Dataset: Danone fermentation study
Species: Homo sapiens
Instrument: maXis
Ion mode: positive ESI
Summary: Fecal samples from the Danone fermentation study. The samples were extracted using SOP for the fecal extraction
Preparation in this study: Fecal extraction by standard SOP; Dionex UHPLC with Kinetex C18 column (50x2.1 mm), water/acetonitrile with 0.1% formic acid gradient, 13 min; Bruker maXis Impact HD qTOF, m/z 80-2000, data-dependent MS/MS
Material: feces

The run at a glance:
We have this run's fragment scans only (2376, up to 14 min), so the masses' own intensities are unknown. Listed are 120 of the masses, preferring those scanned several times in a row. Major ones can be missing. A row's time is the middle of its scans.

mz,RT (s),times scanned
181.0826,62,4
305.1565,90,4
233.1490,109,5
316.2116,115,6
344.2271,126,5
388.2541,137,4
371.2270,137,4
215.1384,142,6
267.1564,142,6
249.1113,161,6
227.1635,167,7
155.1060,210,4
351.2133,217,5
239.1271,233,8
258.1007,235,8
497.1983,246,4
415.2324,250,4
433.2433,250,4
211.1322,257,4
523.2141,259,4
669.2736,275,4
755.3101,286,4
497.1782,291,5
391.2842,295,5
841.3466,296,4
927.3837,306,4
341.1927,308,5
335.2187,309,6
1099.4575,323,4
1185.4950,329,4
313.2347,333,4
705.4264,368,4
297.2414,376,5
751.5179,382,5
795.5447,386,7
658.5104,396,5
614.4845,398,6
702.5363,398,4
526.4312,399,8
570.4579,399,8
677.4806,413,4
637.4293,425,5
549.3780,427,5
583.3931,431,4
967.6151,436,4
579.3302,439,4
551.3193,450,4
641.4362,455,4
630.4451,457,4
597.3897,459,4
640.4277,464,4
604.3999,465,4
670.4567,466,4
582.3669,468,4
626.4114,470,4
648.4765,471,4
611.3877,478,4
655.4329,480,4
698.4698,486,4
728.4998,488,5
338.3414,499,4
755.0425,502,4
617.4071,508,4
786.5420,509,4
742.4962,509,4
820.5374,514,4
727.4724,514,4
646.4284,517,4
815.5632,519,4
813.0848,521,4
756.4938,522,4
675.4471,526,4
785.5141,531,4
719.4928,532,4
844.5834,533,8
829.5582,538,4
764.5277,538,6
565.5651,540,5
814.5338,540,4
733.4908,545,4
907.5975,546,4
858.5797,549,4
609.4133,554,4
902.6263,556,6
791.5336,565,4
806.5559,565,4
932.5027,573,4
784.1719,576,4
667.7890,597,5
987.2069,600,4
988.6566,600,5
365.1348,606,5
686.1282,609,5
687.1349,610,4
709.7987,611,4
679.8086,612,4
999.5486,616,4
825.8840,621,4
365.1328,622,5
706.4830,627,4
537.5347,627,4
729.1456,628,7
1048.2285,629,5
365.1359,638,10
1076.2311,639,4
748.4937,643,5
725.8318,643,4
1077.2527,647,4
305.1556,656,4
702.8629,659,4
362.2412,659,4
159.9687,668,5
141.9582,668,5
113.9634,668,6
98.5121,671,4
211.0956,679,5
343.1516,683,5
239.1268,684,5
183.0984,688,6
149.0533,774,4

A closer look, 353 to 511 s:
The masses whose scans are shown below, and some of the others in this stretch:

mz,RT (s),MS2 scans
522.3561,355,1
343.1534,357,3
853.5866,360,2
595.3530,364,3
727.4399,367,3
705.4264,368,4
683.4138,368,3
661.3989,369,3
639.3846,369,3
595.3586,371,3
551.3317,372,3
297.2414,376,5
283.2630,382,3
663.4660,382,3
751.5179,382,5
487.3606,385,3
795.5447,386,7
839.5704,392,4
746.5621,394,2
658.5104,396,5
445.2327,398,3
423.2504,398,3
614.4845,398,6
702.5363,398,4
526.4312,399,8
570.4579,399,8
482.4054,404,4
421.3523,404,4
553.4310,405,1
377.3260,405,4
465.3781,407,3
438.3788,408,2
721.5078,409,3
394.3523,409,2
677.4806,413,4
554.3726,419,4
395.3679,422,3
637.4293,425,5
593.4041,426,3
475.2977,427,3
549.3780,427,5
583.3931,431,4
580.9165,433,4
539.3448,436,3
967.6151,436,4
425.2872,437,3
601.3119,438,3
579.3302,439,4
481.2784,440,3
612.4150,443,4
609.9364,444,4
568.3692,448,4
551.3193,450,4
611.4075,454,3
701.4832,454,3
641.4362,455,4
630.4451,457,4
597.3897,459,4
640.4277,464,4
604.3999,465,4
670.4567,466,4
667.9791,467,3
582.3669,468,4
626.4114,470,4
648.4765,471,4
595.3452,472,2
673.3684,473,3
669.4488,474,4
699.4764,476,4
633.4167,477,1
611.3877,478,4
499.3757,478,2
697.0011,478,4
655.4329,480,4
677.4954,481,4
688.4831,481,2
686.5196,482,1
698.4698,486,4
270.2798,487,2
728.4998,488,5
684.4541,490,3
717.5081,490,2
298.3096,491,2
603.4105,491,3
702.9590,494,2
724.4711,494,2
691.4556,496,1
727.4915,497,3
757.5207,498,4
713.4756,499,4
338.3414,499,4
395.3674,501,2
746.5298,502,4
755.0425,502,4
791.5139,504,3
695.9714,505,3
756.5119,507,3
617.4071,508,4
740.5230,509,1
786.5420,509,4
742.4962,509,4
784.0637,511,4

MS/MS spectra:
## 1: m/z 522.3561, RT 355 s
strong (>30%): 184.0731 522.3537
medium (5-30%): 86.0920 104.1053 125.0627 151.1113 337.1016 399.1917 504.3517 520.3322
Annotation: Composition C26H53NO7P+; not identified further. Estimated probability 0.98. Likely class: Glycerophospholipids.
Peak formulas, by exact mass: 151.1113 C10H15O+; 184.0731 C5H15NO4P+; 522.3537 C26H53NO7P+ (precursor)

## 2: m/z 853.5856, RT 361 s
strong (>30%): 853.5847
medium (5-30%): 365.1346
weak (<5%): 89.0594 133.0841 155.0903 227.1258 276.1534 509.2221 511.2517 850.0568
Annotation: Small ions: 89.0594 C4H9O2+. Formula: undetermined. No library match.

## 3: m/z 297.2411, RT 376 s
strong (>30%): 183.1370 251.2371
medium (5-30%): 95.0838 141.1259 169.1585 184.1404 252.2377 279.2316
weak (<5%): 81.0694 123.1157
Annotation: Composition C18H33O3+; not identified further. Estimated probability 0.99.
Peak formulas, by exact mass: 81.0694 C6H9+; 123.1157 C9H15+; 169.1585 C11H21O+; 183.1370 C11H19O2+; 251.2371 C17H31O+ loss of CH2O2; 279.2316 C18H31O2+ loss of H2O

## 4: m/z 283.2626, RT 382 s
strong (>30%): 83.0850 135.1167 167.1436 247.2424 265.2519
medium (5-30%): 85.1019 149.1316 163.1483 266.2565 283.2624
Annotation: Composition C18H35O2+; not identified further. Estimated probability 1.00.
Peak formulas, by exact mass: 83.0850 C6H11+; 85.1019 C6H13+; 135.1167 C10H15+; 149.1316 C11H17+; 167.1436 C11H19O+; 247.2424 C18H31+ loss of 2 H2O; 265.2519 C18H33O+ loss of H2O; 283.2624 C18H35O2+ (precursor)

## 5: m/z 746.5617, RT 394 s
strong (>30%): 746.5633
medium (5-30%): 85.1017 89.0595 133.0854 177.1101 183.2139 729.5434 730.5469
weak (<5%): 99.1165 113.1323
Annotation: C37H80NO13+; most likely C37H76O13 as [M+NH4]+. No structure assigned. Estimated probability 0.94. Likely class: Organooxygen compounds.
Chance of each structure for C37H76O13 [M+NH4]+: CCCCCCCCCCCCCOCCOCCOCCOCCOCCOCCOCCOCCOCCOCCOCCOCCO: 0.34; CC(C)CCCCCCCCCCOCCOCCOCCOCCOCCOCCOCCOCCOCCOCCOCCOCCO: 0.06; not listed: 0.60
Peak formulas, by exact mass: 85.1017 C6H13+; 89.0595 C4H9O2+; 99.1165 C7H15+; 113.1323 C8H17+; 133.0854 C6H13O3+; 746.5633 C37H80NO13+ (precursor)

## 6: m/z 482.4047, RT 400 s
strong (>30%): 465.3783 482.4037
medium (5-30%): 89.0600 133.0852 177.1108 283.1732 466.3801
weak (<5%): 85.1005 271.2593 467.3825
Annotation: C25H56NO7+; most likely C25H52O7 as [M+NH4]+. No structure assigned. Estimated probability 0.90. Likely class: Organooxygen compounds.
Chance of each structure for C25H52O7 [M+NH4]+: CCCCCCCCCCCCCOCCOCCOCCOCCOCCOCCO: 0.33; CC(C)CCCCCCCCCCOCCOCCOCCOCCOCCOCCO: 0.15; not listed: 0.52
Peak formulas, by exact mass: 85.1005 C6H13+; 283.1732 C12H27O7+; 465.3783 C25H53O7+ loss of NH3; 482.4037 C25H56NO7+ (precursor)

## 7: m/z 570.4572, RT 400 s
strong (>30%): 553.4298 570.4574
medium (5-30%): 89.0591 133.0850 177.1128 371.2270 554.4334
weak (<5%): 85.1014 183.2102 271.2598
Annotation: C29H64NO9+; most likely C29H60O9 as [M+NH4]+. No structure assigned. Estimated probability 0.96. Likely class: Organooxygen compounds.
Chance of each structure for C29H60O9 [M+NH4]+: CCCCCCCCCCCCCOCCOCCOCCOCCOCCOCCOCCOCCO: 0.33; CC(C)CCCCCCCCCCOCCOCCOCCOCCOCCOCCOCCOCCO: 0.07; not listed: 0.60
Peak formulas, by exact mass: 85.1014 C6H13+; 89.0591 C4H9O2+; 133.0850 C6H13O3+; 177.1128 C8H17O4+; 183.2102 C13H27+; 371.2270 C16H35O9+; 553.4298 C29H61O9+ loss of NH3; 570.4574 C29H64NO9+ (precursor)

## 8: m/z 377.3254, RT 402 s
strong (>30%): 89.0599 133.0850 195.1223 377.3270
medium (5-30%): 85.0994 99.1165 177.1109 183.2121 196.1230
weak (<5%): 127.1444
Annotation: C21H45O5+; most likely C21H44O5 as [M+H]+. No structure assigned. Estimated probability 0.98. Likely class: Organooxygen compounds.
Chance of each structure for C21H44O5 [M+H]+: 2-[2-[2-(2-tridecoxyethoxy)ethoxy]ethoxy]ethanol, CCCCCCCCCCCCCOCCOCCOCCOCCO: 0.43; 2-[2-[2-[2-(11-methyldodecoxy)ethoxy]ethoxy]ethoxy]ethanol, CC(C)CCCCCCCCCCOCCOCCOCCOCCO: 0.05; not listed: 0.52
Peak formulas, by exact mass: 99.1165 C7H15+; 195.1223 C8H19O5+; 377.3270 C21H45O5+ (precursor)

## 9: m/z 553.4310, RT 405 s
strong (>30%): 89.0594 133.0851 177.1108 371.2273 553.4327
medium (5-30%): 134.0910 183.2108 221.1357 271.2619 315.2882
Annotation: C29H61O9+; most likely C29H60O9 as [M+H]+. No structure assigned. Estimated probability 0.97. Likely class: Organooxygen compounds.
Chance of each structure for C29H60O9 [M+H]+: CCCCCCCCCCCCCOCCOCCOCCOCCOCCOCCOCCOCCO: 0.36; CC(C)CCCCCCCCCCOCCOCCOCCOCCOCCOCCOCCOCCO: 0.05; not listed: 0.59
Peak formulas, by exact mass: 89.0594 C4H9O2+; 133.0851 C6H13O3+; 183.2108 C13H27+; 271.2619 C17H35O2+; 315.2882 C19H39O3+; 371.2273 C16H35O9+; 553.4327 C29H61O9+ (precursor)

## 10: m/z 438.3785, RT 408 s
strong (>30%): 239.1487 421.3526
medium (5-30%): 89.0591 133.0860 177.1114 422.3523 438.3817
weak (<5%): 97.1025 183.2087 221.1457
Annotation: C23H52NO6+; most likely C23H48O6 as [M+NH4]+. No structure assigned. Estimated probability 0.96. Likely class: Organooxygen compounds.
Chance of each structure for C23H48O6 [M+NH4]+: 2-[2-[2-[2-(2-tridecoxyethoxy)ethoxy]ethoxy]ethoxy]ethanol, CCCCCCCCCCCCCOCCOCCOCCOCCOCCO: 0.37; CCCCCCCCCCC(C)COCCOCCOCCOCCOCCO (in silico): 0.03; not listed: 0.60
Peak formulas, by exact mass: 239.1487 C10H23O6+; 421.3526 C23H49O6+ loss of NH3; 438.3817 C23H52NO6+ (precursor)

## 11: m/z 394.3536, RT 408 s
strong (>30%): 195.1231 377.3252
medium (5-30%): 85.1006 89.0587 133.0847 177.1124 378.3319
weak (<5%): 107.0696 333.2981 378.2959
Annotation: Appears at about the same time as scan 8, and together they fit one molecule, C21H44O5, as [M+H]+ there and [M+NH4]+ here. The ion is then C21H48NO5+.
Chance of each structure for C21H44O5 [M+NH4]+: 2-[2-[2-(2-tridecoxyethoxy)ethoxy]ethoxy]ethanol, CCCCCCCCCCCCCOCCOCCOCCOCCO: 0.25; 2-[2-[2-[2-(11-methyldodecoxy)ethoxy]ethoxy]ethoxy]ethanol, CC(C)CCCCCCCCCCOCCOCCOCCOCCO: 0.03; not listed: 0.72
Peak formulas, by exact mass: 85.1006 C6H13+; 195.1231 C8H19O5+; 333.2981 C19H41O4+ loss of C2H7NO; 377.3252 C21H45O5+ loss of NH3

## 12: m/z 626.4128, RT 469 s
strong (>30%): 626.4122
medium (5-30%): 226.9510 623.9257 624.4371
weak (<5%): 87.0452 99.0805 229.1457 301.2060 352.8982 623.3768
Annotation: Small ions: 99.0805 C6H11O+. Formula: undetermined. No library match.

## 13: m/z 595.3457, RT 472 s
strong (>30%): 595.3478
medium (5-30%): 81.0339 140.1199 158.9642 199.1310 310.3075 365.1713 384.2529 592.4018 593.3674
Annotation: Tentative composition C30H52NaO10+. This ion alone may not settle the call.

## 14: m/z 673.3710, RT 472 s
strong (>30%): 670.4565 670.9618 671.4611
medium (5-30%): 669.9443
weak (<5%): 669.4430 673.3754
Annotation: Tentative composition C39H54NaO8+. This ion alone may not settle the call. Much of the strong signal is not assigned to this ion.

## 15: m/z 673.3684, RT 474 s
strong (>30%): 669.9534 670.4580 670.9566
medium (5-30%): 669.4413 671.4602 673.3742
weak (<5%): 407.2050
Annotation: Tentative composition C39H54NaO8+. This ion alone may not settle the call. Much of the strong signal is not assigned to this ion.

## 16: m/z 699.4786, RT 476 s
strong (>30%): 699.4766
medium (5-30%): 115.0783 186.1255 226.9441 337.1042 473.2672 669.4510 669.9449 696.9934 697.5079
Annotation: Tentative composition C40H68NaO8+. This ion alone may not settle the call.

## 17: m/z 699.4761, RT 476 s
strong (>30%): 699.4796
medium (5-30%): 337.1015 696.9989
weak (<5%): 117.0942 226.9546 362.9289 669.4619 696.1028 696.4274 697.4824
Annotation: Tentative composition C40H68NaO8+. This ion alone may not settle the call.

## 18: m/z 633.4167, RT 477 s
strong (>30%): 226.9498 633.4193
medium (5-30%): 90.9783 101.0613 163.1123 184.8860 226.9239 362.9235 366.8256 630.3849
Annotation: Small ions: 163.1123 C11H15O+. Formula: undetermined. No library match.

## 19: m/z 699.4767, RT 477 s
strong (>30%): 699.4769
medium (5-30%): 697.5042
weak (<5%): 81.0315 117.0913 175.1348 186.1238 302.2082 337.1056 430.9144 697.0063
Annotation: Small ions: 117.0913 C6H13O2+. Formula: undetermined. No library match.

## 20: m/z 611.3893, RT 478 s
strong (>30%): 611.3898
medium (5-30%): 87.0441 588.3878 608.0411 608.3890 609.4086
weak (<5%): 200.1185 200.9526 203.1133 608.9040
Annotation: Small ions: 87.0441 C4H7O2+. Formula: undetermined. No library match.

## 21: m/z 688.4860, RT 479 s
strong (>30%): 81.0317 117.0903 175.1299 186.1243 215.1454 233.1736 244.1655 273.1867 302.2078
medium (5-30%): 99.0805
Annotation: Small ions: 99.0805 C6H11O+. Formula: undetermined. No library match.

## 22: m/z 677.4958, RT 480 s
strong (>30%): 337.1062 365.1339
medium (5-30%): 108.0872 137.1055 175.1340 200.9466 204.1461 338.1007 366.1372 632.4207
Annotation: Tentative composition C40H69O8+. This scan alone may not settle the call.

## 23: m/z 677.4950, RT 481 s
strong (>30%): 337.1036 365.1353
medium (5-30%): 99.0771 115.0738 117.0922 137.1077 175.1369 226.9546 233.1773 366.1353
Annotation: Tentative composition C40H69O8+. This scan alone may not settle the call.

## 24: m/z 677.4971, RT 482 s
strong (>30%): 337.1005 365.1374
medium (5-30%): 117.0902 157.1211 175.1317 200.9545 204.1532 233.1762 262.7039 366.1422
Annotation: Tentative composition C40H69O8+. This scan alone may not settle the call.

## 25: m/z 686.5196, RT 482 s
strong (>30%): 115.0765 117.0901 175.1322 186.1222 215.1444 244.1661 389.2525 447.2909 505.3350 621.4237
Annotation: Formula: undetermined. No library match.

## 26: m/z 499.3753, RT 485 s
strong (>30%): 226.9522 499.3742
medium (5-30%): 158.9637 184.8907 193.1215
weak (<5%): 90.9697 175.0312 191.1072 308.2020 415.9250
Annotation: Tentative composition C30H52NaO4+. This scan alone may not settle the call.

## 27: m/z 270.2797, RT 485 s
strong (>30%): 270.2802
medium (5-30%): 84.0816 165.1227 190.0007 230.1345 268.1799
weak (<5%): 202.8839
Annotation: Tentative composition C17H36NO+. This scan alone may not settle the call.

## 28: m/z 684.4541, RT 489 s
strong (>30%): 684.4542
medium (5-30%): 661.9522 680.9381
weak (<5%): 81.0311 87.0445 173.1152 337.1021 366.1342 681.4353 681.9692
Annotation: Tentative composition C44H60NO5+. The selected precursor is its M+2 isotope peak.

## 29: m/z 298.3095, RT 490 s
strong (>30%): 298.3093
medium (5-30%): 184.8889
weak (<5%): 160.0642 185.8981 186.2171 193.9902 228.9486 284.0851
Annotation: Tentative composition C19H40NO+.

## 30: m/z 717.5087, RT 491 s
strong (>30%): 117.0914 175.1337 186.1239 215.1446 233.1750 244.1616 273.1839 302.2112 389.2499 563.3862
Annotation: Small ions: 117.0914 C6H13O2+. Formula: undetermined. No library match.

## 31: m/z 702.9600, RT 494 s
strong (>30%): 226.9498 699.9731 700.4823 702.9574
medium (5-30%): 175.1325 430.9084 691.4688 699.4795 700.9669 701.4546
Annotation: Formula: undetermined. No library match.

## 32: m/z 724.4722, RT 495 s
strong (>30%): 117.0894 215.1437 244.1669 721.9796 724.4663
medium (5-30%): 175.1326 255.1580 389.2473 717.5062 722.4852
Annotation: Formula: undetermined. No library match.

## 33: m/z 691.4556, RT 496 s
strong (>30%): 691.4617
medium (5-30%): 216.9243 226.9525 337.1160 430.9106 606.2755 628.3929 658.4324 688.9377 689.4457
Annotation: Formula: undetermined. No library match.

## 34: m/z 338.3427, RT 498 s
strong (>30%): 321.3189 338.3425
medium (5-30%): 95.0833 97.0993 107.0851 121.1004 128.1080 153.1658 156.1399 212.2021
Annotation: Composition C22H44NO+; not identified further.

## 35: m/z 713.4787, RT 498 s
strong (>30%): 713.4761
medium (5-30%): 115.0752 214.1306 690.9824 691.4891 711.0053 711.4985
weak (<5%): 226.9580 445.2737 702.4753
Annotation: Formula: undetermined. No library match.

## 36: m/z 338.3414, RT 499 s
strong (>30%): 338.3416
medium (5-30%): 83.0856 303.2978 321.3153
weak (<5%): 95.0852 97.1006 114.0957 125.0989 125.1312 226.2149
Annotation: Likely the lipid FA 22:1 amide (C22H43NO, [M+H]+). Estimated probability 0.75.
Peak formulas, by exact mass: 83.0856 C6H11+; 95.0852 C7H11+; 97.1006 C7H13+; 226.2149 C14H28NO+; 321.3153 C22H41O+ loss of NH3; 338.3416 C22H44NO+ (precursor)

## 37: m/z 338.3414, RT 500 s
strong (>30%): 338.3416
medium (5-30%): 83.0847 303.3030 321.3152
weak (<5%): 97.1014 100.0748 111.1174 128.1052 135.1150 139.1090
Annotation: Likely the lipid FA 22:1 amide (C22H43NO, [M+H]+).

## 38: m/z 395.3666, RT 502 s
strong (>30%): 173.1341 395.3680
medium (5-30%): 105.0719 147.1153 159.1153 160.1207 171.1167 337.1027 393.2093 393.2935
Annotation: Tentative composition C29H47+. This scan alone may not settle the call.

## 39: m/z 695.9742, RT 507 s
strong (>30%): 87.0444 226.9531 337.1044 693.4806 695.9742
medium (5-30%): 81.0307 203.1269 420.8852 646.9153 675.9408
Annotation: Small ions: 87.0444 C4H7O2+. Formula: undetermined. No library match.

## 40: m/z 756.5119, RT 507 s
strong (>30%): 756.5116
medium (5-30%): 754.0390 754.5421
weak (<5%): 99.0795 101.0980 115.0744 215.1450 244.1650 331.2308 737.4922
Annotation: Tentative composition C41H75NO9P+. This scan alone may not settle the call.

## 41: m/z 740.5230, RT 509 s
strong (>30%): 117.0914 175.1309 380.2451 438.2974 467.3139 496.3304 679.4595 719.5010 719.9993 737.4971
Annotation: Tentative composition C41H75NO8P+.

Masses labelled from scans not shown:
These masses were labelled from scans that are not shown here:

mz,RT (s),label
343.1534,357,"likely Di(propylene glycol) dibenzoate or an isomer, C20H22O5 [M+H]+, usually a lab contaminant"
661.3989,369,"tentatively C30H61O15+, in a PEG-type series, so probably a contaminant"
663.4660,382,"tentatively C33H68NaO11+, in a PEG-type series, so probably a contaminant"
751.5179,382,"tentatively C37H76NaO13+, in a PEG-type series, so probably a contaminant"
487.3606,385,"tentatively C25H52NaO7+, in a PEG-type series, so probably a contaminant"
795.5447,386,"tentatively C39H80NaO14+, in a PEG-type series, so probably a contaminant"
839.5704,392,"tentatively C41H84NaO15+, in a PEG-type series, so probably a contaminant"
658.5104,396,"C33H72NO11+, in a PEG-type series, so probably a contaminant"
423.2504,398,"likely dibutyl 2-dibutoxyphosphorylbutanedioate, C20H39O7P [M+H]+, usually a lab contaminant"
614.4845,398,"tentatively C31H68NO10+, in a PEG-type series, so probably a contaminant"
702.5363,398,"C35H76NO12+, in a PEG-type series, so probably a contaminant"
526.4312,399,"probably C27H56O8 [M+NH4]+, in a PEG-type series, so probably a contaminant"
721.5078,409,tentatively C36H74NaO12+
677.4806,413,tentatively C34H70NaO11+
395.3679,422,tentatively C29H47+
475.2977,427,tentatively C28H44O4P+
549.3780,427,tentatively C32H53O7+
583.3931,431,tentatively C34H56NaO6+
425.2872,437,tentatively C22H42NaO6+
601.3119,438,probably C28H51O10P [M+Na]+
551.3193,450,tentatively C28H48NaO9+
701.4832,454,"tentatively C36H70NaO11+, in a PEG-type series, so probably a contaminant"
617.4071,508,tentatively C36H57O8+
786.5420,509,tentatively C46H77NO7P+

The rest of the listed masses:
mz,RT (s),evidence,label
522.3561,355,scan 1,C26H53NO7P+
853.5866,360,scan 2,unassigned
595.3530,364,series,"likely an ethoxylated polymer, in a series with steps of C2H4O"
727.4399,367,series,"likely an ethoxylated polymer, in a series with steps of C2H4O"
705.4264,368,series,"likely an ethoxylated polymer, in a series with steps of C2H4O"
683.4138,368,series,"likely an ethoxylated polymer, in a series with steps of C2H4O"
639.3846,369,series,"likely an ethoxylated polymer, in a series with steps of C2H4O"
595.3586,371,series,"likely an ethoxylated polymer, in a series with steps of C2H4O"
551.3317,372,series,"likely an ethoxylated polymer, in a series with steps of C2H4O"
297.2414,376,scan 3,C18H33O3+
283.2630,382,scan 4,C18H35O2+
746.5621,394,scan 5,"probably C37H76O13 [M+NH4]+, in a PEG-type series, so probably a contaminant"
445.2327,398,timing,"probably [M+Na]+ of the molecule that gives 423.2504 (likely dibutyl 2-dibutoxyphosphorylbutanedioate), usually a lab contaminant"
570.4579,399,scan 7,"probably C29H60O9 [M+NH4]+, in a PEG-type series, so probably a contaminant"
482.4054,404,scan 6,"probably C25H52O7 [M+NH4]+, in a PEG-type series, so probably a contaminant"
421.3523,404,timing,"probably [M+H]+ of the molecule that gives 438.3788 (C23H48O6), in a PEG-type series, so probably a contaminant"
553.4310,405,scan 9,"probably C29H60O9 [M+H]+, in a PEG-type series, so probably a contaminant"
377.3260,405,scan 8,"probably C21H44O5 [M+H]+, in a PEG-type series, so probably a contaminant"
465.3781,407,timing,"probably [M+H]+ of the molecule that gives 482.4054 (C25H52O7), in a PEG-type series, so probably a contaminant"
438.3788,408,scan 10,"probably C23H48O6 [M+NH4]+, in a PEG-type series, so probably a contaminant"
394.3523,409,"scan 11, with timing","probably [M+NH4]+ of the molecule that gives 377.3260 (C21H44O5), in a PEG-type series, so probably a contaminant"
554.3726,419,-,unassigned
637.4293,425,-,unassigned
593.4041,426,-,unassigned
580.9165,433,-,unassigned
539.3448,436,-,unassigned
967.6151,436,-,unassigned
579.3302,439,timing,probably [M+H]+ of the molecule that gives 601.3119 (C28H51O10P)
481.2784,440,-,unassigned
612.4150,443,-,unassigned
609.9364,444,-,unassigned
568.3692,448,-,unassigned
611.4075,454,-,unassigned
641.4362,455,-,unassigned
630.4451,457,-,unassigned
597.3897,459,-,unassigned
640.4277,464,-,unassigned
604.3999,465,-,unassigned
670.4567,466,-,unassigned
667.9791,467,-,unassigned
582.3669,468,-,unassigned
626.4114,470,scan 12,unassigned
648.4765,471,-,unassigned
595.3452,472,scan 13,tentatively C30H52NaO10+
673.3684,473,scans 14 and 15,tentatively C39H54NaO8+ (the spectrum may be mixed)
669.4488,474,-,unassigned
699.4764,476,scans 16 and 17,tentatively C40H68NaO8+
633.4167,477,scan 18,unassigned
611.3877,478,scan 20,unassigned
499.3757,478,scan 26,tentatively C30H52NaO4+
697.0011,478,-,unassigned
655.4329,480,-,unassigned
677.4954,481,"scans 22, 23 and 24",tentatively C40H69O8+
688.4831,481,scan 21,unassigned
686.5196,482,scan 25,unassigned
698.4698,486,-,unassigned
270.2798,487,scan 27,tentatively C17H36NO+
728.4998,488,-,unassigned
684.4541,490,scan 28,perhaps an isotope peak of C44H60NO5+
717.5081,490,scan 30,unassigned
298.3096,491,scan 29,tentatively C19H40NO+
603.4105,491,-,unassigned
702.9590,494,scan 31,unassigned
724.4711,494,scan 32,unassigned
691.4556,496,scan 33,unassigned
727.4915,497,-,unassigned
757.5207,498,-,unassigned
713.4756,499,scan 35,unassigned
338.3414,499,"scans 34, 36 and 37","likely FA 22:1 amide, C22H43NO [M+H]+, usually a lab contaminant"
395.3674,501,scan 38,tentatively C29H47+
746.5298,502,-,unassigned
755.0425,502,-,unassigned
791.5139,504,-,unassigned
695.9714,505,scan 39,unassigned
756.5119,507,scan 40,tentatively C41H75NO9P+
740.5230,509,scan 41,tentatively C41H75NO8P+
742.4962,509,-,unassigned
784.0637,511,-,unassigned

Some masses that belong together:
- At 398 s, 2 masses probably come from one molecule, likely dibutyl 2-dibutoxyphosphorylbutanedioate (C20H39O7P), usually a lab contaminant: 423.2504 [M+H]+ and 445.2327 [M+Na]+.
- At 404 s, 2 masses probably come from one molecule, C25H52O7, in a PEG-type series, so probably a contaminant: 482.4054 [M+NH4]+ and 465.3781 [M+H]+.
- At 405 s, 2 masses probably come from one molecule, C21H44O5, in a PEG-type series, so probably a contaminant: 377.3260 [M+H]+ and 394.3523 [M+NH4]+.
- At 408 s, 2 masses probably come from one molecule, C23H48O6, in a PEG-type series, so probably a contaminant: 438.3788 [M+NH4]+ and 421.3523 [M+H]+.
- At 438 s, 2 masses probably come from one molecule, C28H51O10P: 601.3119 [M+Na]+ and 579.3302 [M+H]+.